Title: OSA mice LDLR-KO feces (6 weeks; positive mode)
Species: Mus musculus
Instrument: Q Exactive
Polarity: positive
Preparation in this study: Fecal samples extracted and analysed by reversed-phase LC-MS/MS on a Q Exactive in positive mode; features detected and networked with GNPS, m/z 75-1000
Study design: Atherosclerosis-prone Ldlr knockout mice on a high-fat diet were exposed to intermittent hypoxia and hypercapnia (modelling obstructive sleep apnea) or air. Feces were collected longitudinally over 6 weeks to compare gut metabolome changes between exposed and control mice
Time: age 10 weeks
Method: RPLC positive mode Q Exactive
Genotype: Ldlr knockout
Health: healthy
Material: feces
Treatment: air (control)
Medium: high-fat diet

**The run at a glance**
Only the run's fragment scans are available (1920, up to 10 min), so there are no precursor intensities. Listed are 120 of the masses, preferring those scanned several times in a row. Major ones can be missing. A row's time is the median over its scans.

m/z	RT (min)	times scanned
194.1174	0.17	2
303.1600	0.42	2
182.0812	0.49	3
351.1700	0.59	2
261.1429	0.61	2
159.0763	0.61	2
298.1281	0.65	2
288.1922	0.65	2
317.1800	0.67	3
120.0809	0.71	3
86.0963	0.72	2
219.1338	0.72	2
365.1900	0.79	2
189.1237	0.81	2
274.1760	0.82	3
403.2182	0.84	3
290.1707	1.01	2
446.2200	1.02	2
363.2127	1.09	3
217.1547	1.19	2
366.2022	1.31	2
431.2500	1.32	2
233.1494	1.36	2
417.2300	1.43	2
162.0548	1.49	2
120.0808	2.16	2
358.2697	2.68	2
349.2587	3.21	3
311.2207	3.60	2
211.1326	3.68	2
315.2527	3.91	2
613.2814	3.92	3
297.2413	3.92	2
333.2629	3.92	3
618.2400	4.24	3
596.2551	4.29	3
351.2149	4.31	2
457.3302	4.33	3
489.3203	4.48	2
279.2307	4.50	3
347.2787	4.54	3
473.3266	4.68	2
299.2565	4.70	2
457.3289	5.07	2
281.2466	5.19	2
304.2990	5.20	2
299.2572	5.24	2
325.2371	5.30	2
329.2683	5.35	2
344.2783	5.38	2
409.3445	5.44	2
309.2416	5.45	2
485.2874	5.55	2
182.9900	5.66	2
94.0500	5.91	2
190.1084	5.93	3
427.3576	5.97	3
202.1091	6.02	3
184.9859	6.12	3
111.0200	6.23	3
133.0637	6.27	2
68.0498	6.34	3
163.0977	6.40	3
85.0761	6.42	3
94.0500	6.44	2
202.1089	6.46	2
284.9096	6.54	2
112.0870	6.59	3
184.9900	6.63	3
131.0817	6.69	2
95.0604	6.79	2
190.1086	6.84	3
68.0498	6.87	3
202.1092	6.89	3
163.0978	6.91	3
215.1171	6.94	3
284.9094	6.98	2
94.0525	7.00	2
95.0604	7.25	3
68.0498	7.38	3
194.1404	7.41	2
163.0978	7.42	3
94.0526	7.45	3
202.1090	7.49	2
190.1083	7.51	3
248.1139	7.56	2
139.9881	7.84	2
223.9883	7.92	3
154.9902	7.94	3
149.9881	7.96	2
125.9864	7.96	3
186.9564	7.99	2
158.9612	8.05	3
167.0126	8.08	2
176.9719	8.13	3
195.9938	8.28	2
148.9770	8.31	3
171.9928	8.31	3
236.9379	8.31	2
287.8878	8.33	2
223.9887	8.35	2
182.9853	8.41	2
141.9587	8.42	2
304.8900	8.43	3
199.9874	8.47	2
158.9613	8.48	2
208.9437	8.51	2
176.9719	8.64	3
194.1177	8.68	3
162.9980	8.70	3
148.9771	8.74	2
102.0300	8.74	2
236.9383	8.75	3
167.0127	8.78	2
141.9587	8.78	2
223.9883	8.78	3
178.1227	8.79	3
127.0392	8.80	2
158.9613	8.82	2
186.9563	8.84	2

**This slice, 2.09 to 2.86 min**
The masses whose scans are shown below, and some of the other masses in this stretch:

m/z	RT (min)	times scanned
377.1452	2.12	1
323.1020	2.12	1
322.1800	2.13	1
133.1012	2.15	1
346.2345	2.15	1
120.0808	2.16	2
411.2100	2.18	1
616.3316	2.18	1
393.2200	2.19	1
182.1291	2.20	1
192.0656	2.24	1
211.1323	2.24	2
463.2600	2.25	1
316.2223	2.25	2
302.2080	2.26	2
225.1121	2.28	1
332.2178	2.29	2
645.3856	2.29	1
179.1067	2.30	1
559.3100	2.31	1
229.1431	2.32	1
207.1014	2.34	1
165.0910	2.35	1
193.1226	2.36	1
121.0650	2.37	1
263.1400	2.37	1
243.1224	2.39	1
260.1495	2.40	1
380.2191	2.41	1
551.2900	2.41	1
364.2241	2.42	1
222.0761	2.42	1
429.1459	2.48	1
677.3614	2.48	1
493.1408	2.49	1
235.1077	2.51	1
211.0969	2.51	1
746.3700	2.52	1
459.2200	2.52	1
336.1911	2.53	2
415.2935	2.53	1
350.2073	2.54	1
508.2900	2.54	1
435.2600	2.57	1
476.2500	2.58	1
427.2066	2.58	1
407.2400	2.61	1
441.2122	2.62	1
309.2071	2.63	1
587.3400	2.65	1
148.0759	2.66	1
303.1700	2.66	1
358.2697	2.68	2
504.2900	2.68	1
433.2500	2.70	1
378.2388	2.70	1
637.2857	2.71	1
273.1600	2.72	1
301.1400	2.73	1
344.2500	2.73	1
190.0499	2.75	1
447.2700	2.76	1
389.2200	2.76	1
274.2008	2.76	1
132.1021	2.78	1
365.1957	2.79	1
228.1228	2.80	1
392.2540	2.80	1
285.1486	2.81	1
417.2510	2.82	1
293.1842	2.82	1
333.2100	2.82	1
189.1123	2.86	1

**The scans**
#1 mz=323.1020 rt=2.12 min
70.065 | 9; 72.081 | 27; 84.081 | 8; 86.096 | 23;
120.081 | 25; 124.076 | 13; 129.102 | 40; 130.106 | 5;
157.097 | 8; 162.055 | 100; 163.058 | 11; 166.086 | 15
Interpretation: Ion formula C18H15N2O4+; adduct and structure open.

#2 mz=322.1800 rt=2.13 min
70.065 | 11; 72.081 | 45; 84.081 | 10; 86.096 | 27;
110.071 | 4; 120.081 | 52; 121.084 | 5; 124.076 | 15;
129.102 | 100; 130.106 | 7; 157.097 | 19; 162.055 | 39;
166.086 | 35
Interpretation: Fragments with one fitting formula: 120.081 C8H10N+, 86.096 C5H12N+, 84.081 C5H10N+, 72.081 C4H10N+, 70.065 C4H8N+.

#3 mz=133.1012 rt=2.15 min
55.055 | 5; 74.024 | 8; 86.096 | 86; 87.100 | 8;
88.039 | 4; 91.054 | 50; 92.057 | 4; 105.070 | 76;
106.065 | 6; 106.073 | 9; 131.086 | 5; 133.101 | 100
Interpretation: Precursor loses C2H4 to 105.070, C3H6 to 91.054. Fragments with one fitting formula: 131.086 C10H11+, 105.070 C8H9+, 91.054 C7H7+, 55.055 C4H7+.

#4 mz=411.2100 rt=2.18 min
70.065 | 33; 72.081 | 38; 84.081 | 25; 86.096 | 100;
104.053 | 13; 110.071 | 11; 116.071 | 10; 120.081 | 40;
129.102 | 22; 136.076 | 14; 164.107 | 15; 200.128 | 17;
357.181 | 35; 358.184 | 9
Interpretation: Precursor loses 3 H2O to 357.181. Fragments with one fitting formula: 120.081 C8H10N+, 116.071 C5H10NO2+, 86.096 C5H12N+, 84.081 C5H10N+, 72.081 C4H10N+, 70.065 C4H8N+.

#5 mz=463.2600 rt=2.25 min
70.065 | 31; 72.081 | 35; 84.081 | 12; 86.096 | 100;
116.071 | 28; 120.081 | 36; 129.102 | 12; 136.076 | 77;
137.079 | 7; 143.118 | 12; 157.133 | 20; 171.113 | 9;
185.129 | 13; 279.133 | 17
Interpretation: Fragments with one fitting formula: 120.081 C8H10N+, 116.071 C5H10NO2+, 86.096 C5H12N+, 84.081 C5H10N+, 72.081 C4H10N+, 70.065 C4H8N+. Formula candidates: C28H35N2O4+ 0.10.

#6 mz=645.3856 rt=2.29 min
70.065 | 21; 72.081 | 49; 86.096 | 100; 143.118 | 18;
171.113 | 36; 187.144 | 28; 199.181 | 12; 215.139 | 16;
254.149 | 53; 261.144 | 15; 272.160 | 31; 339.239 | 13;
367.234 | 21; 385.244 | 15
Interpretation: C29H53N6O10+; most likely C29H52N6O10 as [M+H]+. No structure assigned.
Peaks:
- m/z 70.065 C4H8N+
- m/z 72.081 C4H10N+
- m/z 86.096 C5H12N+
- m/z 143.118 C7H15N2O+
- m/z 171.113 C8H15N2O2+
- m/z 187.144 C9H19N2O2+
- m/z 199.181 C11H23N2O+
- m/z 215.139 C10H19N2O3+
- m/z 254.149 C12H20N3O3+
- m/z 272.160 C12H22N3O4+

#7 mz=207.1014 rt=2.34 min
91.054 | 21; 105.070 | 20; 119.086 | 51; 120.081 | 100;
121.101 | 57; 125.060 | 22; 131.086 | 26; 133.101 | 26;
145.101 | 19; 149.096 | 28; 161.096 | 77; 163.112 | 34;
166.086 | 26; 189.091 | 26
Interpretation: Precursor loses H2O to 189.091, CO2 to 163.112, CH2O2 to 161.096, C2H2O3 to 133.101. Fragments with one fitting formula: 145.101 C11H13+, 133.101 C10H13+, 131.086 C10H11+, 119.086 C9H11+, 105.070 C8H9+, 91.054 C7H7+.

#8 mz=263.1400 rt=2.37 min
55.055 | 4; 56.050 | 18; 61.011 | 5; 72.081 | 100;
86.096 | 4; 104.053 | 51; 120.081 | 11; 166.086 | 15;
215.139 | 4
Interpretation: C11H23N2O3S+; most likely C11H22N2O3S as [M+H]+. No structure assigned.
Candidates for C11H22N2O3S [M+H]+, with the chance of each:
- methionylisoleucine, CCC(C)C(NC(=O)C(N)CCSC)C(=O)O, p=0.10
- none of these, p=0.90
Peaks:
- m/z 55.055 C4H7+
- m/z 56.050 C3H6N+
- m/z 61.011 C2H5S+
- m/z 72.081 C4H10N+ (loss of C7H13NO3S)
- m/z 86.096 C5H12N+ (loss of C6H11NO3S)
- m/z 104.053 C4H10NS+ (loss of C7H13NO3)
- m/z 120.081 C8H10N+
- m/z 166.086 C9H12NO2+
- m/z 215.139 C10H19N2O3+ (loss of CH4S)

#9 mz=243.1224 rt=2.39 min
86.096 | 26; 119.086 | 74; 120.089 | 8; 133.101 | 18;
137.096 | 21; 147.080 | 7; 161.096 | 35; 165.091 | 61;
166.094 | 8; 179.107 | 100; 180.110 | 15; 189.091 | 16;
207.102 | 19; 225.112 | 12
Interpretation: Precursor loses H2O to 225.112, 2 H2O to 207.102, 3 H2O to 189.091, CH2O2 + H2O to 179.107. Fragments with one fitting formula: 133.101 C10H13+, 119.086 C9H11+, 86.096 C5H12N+.

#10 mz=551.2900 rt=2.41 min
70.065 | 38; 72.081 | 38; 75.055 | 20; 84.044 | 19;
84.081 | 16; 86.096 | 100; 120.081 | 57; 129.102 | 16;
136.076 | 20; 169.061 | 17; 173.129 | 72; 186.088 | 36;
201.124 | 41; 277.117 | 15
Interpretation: Fragments with one fitting formula: 120.081 C8H10N+, 86.096 C5H12N+, 84.081 C5H10N+, 84.044 C4H6NO+, 75.055 C2H7N2O+, 72.081 C4H10N+, 70.065 C4H8N+. Formula candidates: C33H40N2NaO4+ 0.19.

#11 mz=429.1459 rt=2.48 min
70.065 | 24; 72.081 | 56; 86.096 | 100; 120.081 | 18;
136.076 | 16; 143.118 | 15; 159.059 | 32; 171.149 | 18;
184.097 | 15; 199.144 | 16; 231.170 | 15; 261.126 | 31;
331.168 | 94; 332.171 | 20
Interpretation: Tentative composition C15H30N2O8PS+.
Candidates for C15H29N2O8PS [M+H]+, with the chance of each:
- butanoyl-4'-phosphopantetheine, CCCC(=O)SCCNC(=O)CCNC(=O)C(O)C(C)(C)COP(=O)(O)O, p=0.23
- none of these, p=0.77
Peaks:
- m/z 70.065 C4H8N+
- m/z 72.081 C4H10N+
- m/z 86.096 C5H12N+
- m/z 120.081 C8H10N+
- m/z 136.076 C8H10NO+
- m/z 143.118 C7H15N2O+
- m/z 159.059 C6H11N2OS+
- m/z 171.149 C9H19N2O+
- m/z 184.097 C9H14NO3+
- m/z 199.144 C10H19N2O2+
- m/z 231.170 C11H23N2O3+ (loss of C4H7O5PS)
- m/z 331.168 C15H27N2O4S+ (loss of H3PO4)

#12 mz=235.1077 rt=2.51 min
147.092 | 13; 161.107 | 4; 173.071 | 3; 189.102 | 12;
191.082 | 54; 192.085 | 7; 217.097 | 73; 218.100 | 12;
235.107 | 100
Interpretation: [M+H]+ of C12H14N2O3; best candidate, uncertain: 4-(2-hydroxyethyl)-6,7-dimethyl-1H-quinoxaline-2,3-dione, Cc1cc2[nH]c(=O)c(=O)n(CCO)c2cc1C.
Candidates for C12H14N2O3 [M+H]+, with the chance of each:
- 4-(2-hydroxyethyl)-6,7-dimethyl-1H-quinoxaline-2,3-dione, Cc1cc2[nH]c(=O)c(=O)n(CCO)c2cc1C, p=0.56
- none of these, p=0.44
Peaks:
- m/z 147.092 C9H11N2+ (loss of C3H4O3)
- m/z 161.107 C10H13N2+ (loss of C2H2O3)
- m/z 173.071 C10H9N2O+ (loss of C2H6O2)
- m/z 189.102 C11H13N2O+ (loss of CH2O2)
- m/z 191.082 C10H11N2O2+ (loss of C2H4O)
- m/z 217.097 C12H13N2O2+ (loss of H2O)
- m/z 235.107 C12H15N2O3+ precursor

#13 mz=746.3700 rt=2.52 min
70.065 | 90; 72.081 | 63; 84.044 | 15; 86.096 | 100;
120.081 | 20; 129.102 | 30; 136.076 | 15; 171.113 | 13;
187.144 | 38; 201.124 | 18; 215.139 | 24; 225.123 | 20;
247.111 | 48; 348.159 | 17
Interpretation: Tentative composition C32H56N7O11S+.
Peaks:
- m/z 70.065 C4H8N+
- m/z 72.081 C4H10N+
- m/z 84.044 C4H6NO+
- m/z 86.096 C5H12N+
- m/z 120.081 C8H10N+
- m/z 129.102 C6H13N2O+
- m/z 136.076 C8H10NO+
- m/z 171.113 C8H15N2O2+
- m/z 187.144 C9H19N2O2+
- m/z 201.124 C9H17N2O3+
- m/z 215.139 C10H19N2O3+
- m/z 225.123 C11H17N2O3+

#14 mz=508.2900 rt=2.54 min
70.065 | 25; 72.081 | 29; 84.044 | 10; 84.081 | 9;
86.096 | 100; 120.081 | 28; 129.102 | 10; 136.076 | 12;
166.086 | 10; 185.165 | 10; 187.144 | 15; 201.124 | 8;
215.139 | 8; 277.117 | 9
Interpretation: Fragments with one fitting formula: 120.081 C8H10N+, 86.096 C5H12N+, 84.081 C5H10N+, 84.044 C4H6NO+, 72.081 C4H10N+, 70.065 C4H8N+.

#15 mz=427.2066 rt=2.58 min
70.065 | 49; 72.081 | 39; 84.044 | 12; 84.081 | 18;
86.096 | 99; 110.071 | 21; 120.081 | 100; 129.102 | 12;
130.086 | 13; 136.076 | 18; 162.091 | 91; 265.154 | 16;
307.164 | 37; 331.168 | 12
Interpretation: Tentative composition C20H31N2O8+.
Peaks:
- m/z 70.065 C4H8N+
- m/z 72.081 C4H10N+
- m/z 84.044 C4H6NO+
- m/z 84.081 C5H10N+
- m/z 86.096 C5H12N+
- m/z 120.081 C8H10N+
- m/z 129.102 C6H13N2O+
- m/z 130.086 C6H12NO2+
- m/z 136.076 C8H10NO+
- m/z 162.091 C10H12NO+
- m/z 265.154 C14H21N2O3+ (loss of C6H10O5)
- m/z 307.164 C16H23N2O4+ (loss of C4H8O4)
- m/z 331.168 C18H23N2O4+

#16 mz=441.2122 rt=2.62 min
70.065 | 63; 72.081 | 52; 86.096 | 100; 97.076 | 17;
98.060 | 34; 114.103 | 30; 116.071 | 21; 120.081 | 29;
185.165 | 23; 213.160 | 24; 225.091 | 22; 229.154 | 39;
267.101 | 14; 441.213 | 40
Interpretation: Fragments with one fitting formula: 120.081 C8H10N+, 116.071 C5H10NO2+, 97.076 C5H9N2+, 86.096 C5H12N+, 72.081 C4H10N+, 70.065 C4H8N+. Formula candidates: C23H29N4O5+ 0.11.

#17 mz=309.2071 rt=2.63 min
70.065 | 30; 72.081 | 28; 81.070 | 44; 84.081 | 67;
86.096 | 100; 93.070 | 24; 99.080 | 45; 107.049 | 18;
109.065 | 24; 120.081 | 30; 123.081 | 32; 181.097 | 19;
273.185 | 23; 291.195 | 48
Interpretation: Precursor loses 2 H2O to 273.185. Fragments with one fitting formula: 120.081 C8H10N+, 93.070 C7H9+, 86.096 C5H12N+, 84.081 C5H10N+, 81.070 C6H9+, 72.081 C4H10N+, 70.065 C4H8N+.

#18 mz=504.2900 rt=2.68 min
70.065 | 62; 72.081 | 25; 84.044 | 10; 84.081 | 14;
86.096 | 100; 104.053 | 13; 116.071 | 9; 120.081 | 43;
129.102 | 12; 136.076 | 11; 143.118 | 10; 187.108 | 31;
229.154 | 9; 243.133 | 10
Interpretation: Fragments with one fitting formula: 120.081 C8H10N+, 116.071 C5H10NO2+, 86.096 C5H12N+, 84.081 C5H10N+, 84.044 C4H6NO+, 72.081 C4H10N+, 70.065 C4H8N+. Formula candidates: C23H42N3O9+ 0.10.

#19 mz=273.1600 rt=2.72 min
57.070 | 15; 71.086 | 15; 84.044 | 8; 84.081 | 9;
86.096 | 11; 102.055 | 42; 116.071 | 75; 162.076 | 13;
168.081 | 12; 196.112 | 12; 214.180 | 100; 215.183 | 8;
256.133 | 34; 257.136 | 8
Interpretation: Precursor loses NH3 to 256.133. Fragments with one fitting formula: 116.071 C5H10NO2+, 102.055 C4H8NO2+, 86.096 C5H12N+, 84.081 C5H10N+, 84.044 C4H6NO+, 71.086 C5H11+, 57.070 C4H9+.

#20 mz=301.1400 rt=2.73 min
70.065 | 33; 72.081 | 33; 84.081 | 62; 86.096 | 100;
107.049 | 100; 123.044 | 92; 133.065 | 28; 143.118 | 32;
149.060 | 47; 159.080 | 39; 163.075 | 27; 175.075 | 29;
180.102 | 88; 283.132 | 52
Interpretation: Fragments with one fitting formula: 86.096 C5H12N+, 84.081 C5H10N+, 72.081 C4H10N+, 70.065 C4H8N+. Formula candidates: C13H21N2O6+ 0.48.

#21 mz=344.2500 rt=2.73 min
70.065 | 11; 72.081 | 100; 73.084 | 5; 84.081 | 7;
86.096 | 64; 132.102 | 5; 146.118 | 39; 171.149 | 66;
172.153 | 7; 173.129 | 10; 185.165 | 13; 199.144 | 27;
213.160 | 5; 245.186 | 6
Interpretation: Fragments with one fitting formula: 86.096 C5H12N+, 84.081 C5H10N+, 72.081 C4H10N+, 70.065 C4H8N+.

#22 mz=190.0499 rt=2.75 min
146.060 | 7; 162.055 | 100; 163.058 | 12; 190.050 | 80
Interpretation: Tentatively Kynurenic acid, O=C(O)c1cc(=O)c2ccccc2[nH]1 or a related isomer (C10H7NO3, [M+H]+).
Candidates for C10H7NO3 [M+H]+, with the chance of each:
- Kynurenic acid, O=C(O)c1cc(=O)c2ccccc2[nH]1, p=0.39
- none of these, p=0.61
Peaks:
- m/z 146.060 C9H8NO+ (loss of CO2)
- m/z 162.055 C9H8NO2+ (loss of CO)
- m/z 190.050 C10H8NO3+ precursor

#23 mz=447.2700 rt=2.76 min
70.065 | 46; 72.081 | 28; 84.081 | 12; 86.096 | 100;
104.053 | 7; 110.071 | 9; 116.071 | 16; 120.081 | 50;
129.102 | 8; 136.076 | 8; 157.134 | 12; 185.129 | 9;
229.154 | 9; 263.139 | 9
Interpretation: Fragments with one fitting formula: 120.081 C8H10N+, 116.071 C5H10NO2+, 86.096 C5H12N+, 84.081 C5H10N+, 72.081 C4H10N+, 70.065 C4H8N+. Formula candidates: C21H39N2O8+ 0.18.

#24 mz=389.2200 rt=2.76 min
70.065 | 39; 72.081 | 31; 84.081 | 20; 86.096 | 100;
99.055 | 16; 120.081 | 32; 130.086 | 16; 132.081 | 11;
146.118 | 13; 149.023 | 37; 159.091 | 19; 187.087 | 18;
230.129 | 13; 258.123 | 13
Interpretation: Tentatively CCC(C)C(NC(=O)C(C)N)C(=O)NC(Cc1c[nH]c2ccccc12)C(=O)O or a related isomer (C20H28N4O4, [M+H]+).
Peaks:
- m/z 70.065 C4H8N+
- m/z 72.081 C4H10N+
- m/z 84.081 C5H10N+
- m/z 86.096 C5H12N+
- m/z 99.055 C4H7N2O+
- m/z 120.081 C8H10N+
- m/z 130.086 C6H12NO2+
- m/z 132.081 C9H10N+
- m/z 146.118 C7H16NO2+
- m/z 149.023 C8H5O3+
- m/z 159.091 C10H11N2+
- m/z 187.087 C11H11N2O+
- m/z 230.129 C13H16N3O+ (loss of C7H13NO3)
- m/z 258.123 C14H16N3O2+ (loss of C6H13NO2)

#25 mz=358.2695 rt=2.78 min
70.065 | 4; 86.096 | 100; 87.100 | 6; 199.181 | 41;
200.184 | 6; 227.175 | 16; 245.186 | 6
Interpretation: C18H36N3O4+; most likely C18H35N3O4 as [M+H]+. No structure assigned.
Candidates for C18H35N3O4 [M+H]+, with the chance of each:
- Leu-leu-leu, CC(C)CC(N)C(=O)NC(CC(C)C)C(=O)NC(CC(C)C)C(=O)O, p=0.15
- Ile-Ile-Ile, CCC(C)C(N)C(=O)NC(C(=O)NC(C(=O)O)C(C)CC)C(C)CC, p=0.04
- none of these, p=0.81
Peaks:
- m/z 70.065 C4H8N+
- m/z 86.096 C5H12N+
- m/z 199.181 C11H23N2O+ (loss of C7H13NO3)
- m/z 227.175 C12H23N2O2+ (loss of C6H13NO2)
- m/z 245.186 C12H25N2O3+ (loss of C6H11NO)

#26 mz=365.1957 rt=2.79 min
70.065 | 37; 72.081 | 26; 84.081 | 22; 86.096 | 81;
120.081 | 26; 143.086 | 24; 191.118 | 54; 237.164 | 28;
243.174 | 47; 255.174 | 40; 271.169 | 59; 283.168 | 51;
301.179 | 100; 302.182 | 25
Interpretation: Precursor loses CH2O2 + H2O to 301.179. Fragments with one fitting formula: 143.086 C11H11+, 120.081 C8H10N+, 86.096 C5H12N+, 84.081 C5H10N+, 72.081 C4H10N+, 70.065 C4H8N+. Formula candidates: C21H25N4O2+ 0.16.

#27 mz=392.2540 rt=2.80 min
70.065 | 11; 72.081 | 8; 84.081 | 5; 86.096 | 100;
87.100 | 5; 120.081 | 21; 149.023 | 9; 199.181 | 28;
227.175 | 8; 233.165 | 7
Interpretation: Tentatively Leu-Leu-Phe, CC(C)CC(N)C(=O)NC(CC(C)C)C(=O)NC(Cc1ccccc1)C(=O)O or a related isomer (C21H33N3O4, [M+H]+).
Candidates for C21H33N3O4 [M+H]+, with the chance of each:
- Leu-Leu-Phe, CC(C)CC(N)C(=O)NC(CC(C)C)C(=O)NC(Cc1ccccc1)C(=O)O, p=0.23
- Leu-Ile-Phe, CCC(C)C(NC(=O)C(N)CC(C)C)C(=O)NC(Cc1ccccc1)C(=O)O, p=0.10
- Ile-Leu-Phe, CCC(C)C(N)C(=O)NC(CC(C)C)C(=O)NC(Cc1ccccc1)C(=O)O, p=0.06
- Ile-Ile-Phe, CCC(C)C(N)C(=O)NC(C(=O)NC(Cc1ccccc1)C(=O)O)C(C)CC, p=0.06
- none of these, p=0.55
Peaks:
- m/z 70.065 C4H8N+
- m/z 72.081 C4H10N+
- m/z 84.081 C5H10N+
- m/z 86.096 C5H12N+
- m/z 120.081 C8H10N+
- m/z 149.023 C8H5O3+
- m/z 199.181 C11H23N2O+ (loss of C10H11NO3)
- m/z 227.175 C12H23N2O2+ (loss of C9H11NO2)
- m/z 233.165 C14H21N2O+ (loss of C7H13NO3)

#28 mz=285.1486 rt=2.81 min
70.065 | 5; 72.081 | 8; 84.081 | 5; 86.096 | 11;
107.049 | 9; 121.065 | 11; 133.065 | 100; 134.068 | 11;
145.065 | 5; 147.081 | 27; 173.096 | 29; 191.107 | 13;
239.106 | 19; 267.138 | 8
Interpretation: Precursor loses C2H6O to 239.106. Fragments with one fitting formula: 86.096 C5H12N+, 84.081 C5H10N+, 72.081 C4H10N+, 70.065 C4H8N+.

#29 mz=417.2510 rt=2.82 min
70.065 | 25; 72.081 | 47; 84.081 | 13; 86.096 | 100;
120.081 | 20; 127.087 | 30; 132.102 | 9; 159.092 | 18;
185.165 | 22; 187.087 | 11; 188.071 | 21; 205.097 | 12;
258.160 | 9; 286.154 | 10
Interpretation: Tentatively CC(C)CC(NC(=O)C(N)C(C)C)C(=O)NC(Cc1c[nH]c2ccccc12)C(=O)O or a related isomer (C22H32N4O4, [M+H]+).
Candidates for C22H32N4O4 [M+H]+, with the chance of each:
- CC(C)CC(NC(=O)C(N)C(C)C)C(=O)NC(Cc1c[nH]c2ccccc12)C(=O)O, p=0.14
- CCC(C)C(NC(=O)C(N)C(C)C)C(=O)NC(Cc1c[nH]c2ccccc12)C(=O)O, p=0.05
- none of these, p=0.81
Peaks:
- m/z 70.065 C4H8N+
- m/z 72.081 C4H10N+
- m/z 84.081 C5H10N+
- m/z 86.096 C5H12N+
- m/z 120.081 C8H10N+
- m/z 127.087 C6H11N2O+
- m/z 132.102 C6H14NO2+
- m/z 159.092 C10H11N2+
- m/z 185.165 C10H21N2O+
- m/z 187.087 C11H11N2O+
- m/z 188.071 C11H10NO2+
- m/z 205.097 C11H13N2O2+
- m/z 258.160 C15H20N3O+ (loss of C7H13NO3)
- m/z 286.154 C16H20N3O2+ (loss of C6H13NO2)

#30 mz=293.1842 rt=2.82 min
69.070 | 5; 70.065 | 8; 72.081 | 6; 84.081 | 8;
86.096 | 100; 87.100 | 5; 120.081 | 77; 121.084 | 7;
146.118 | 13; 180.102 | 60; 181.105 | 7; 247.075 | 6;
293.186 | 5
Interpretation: Tentatively COC(=O)C(Cc1ccccc1)NC(=O)C(N)CC(C)C or a related isomer (C16H24N2O3, [M+H]+).
Peaks:
- m/z 69.070 C5H9+
- m/z 70.065 C4H8N+
- m/z 72.081 C4H10N+
- m/z 84.081 C5H10N+
- m/z 86.096 C5H12N+
- m/z 120.081 C8H10N+ (loss of C8H15NO3)
- m/z 146.118 C7H16NO2+ (loss of C9H9NO)
- m/z 180.102 C10H14NO2+ (loss of C6H11NO)
- m/z 293.186 C16H25N2O3+ precursor

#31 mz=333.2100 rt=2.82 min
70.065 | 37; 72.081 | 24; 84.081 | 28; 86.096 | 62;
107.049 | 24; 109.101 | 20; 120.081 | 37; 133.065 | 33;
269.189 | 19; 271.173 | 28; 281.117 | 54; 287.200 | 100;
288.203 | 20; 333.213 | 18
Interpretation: Fragments with one fitting formula: 120.081 C8H10N+, 109.101 C8H13+, 86.096 C5H12N+, 84.081 C5H10N+, 72.081 C4H10N+, 70.065 C4H8N+.

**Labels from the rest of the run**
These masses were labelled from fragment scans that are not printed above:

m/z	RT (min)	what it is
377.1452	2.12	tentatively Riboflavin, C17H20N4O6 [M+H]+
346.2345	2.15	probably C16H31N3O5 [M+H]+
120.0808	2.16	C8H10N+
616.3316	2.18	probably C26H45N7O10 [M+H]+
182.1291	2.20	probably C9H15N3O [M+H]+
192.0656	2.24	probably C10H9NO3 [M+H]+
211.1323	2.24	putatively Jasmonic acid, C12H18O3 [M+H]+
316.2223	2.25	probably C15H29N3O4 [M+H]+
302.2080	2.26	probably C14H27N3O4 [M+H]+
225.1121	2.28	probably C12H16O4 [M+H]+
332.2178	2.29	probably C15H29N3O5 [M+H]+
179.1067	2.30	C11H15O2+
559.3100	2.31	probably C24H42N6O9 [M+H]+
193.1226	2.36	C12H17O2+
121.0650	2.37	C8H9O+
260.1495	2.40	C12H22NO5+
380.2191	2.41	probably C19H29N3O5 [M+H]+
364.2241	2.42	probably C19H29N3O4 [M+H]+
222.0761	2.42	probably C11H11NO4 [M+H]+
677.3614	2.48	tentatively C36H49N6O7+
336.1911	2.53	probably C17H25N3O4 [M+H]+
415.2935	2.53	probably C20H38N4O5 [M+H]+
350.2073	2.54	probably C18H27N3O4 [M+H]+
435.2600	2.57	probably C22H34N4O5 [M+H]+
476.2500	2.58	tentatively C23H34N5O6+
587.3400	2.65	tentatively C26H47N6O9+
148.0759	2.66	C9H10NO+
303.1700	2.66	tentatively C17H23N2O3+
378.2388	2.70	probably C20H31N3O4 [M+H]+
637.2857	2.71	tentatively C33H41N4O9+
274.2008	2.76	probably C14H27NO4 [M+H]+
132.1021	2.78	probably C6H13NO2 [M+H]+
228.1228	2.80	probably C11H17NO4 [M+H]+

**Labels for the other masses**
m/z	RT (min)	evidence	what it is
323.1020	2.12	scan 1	probably C18H15N2O4+
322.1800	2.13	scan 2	unknown
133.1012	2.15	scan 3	unknown
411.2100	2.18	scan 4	unknown
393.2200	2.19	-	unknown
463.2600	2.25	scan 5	unknown
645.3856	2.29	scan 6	probably C29H52N6O10 [M+H]+
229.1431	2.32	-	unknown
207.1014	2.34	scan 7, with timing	probably [M+H-H2O]+ of the molecule that gives 225.1121 (C12H16O4)
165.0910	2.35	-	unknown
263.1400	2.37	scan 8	probably C11H22N2O3S [M+H]+
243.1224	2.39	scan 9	unknown
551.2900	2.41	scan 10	unknown
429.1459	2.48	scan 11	tentatively C15H30N2O8PS+
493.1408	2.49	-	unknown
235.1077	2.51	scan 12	tentatively 4-(2-hydroxyethyl)-6,7-dimethyl-1H-quinoxaline-2,3-dione, C12H14N2O3 [M+H]+
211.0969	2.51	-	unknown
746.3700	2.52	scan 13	tentatively C32H56N7O11S+
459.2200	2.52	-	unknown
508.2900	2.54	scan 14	unknown
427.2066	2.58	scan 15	tentatively C20H31N2O8+
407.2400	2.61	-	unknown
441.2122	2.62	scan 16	unknown
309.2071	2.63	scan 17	unknown
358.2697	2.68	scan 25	probably C18H35N3O4 [M+H]+
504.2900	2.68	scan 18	unknown
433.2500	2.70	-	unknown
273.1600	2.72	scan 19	unknown
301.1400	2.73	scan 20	unknown
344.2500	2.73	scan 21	unknown
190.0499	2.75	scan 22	tentatively Kynurenic acid or an isomer, C10H7NO3 [M+H]+
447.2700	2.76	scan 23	unknown
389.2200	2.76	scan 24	tentatively CCC(C)C(NC(=O)C(C)N)C(=O)NC(Cc1c[nH]c2ccccc12)C(=O)O or an isomer, C20H28N4O4 [M+H]+
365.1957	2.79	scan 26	unknown
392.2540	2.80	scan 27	tentatively Leu-Leu-Phe or an isomer, C21H33N3O4 [M+H]+
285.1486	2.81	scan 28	unknown
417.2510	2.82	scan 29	tentatively CC(C)CC(NC(=O)C(N)C(C)C)C(=O)NC(Cc1c[nH]c2ccccc12)C(=O)O or an isomer, C22H32N4O4 [M+H]+
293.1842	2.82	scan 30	tentatively COC(=O)C(Cc1ccccc1)NC(=O)C(N)CC(C)C or an isomer, C16H24N2O3 [M+H]+
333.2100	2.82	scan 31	unknown
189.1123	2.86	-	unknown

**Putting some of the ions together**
- At 2.28 min, 2 masses probably come from one molecule, C12H16O4: 225.1121 [M+H]+ and 207.1014 [M+H-H2O]+.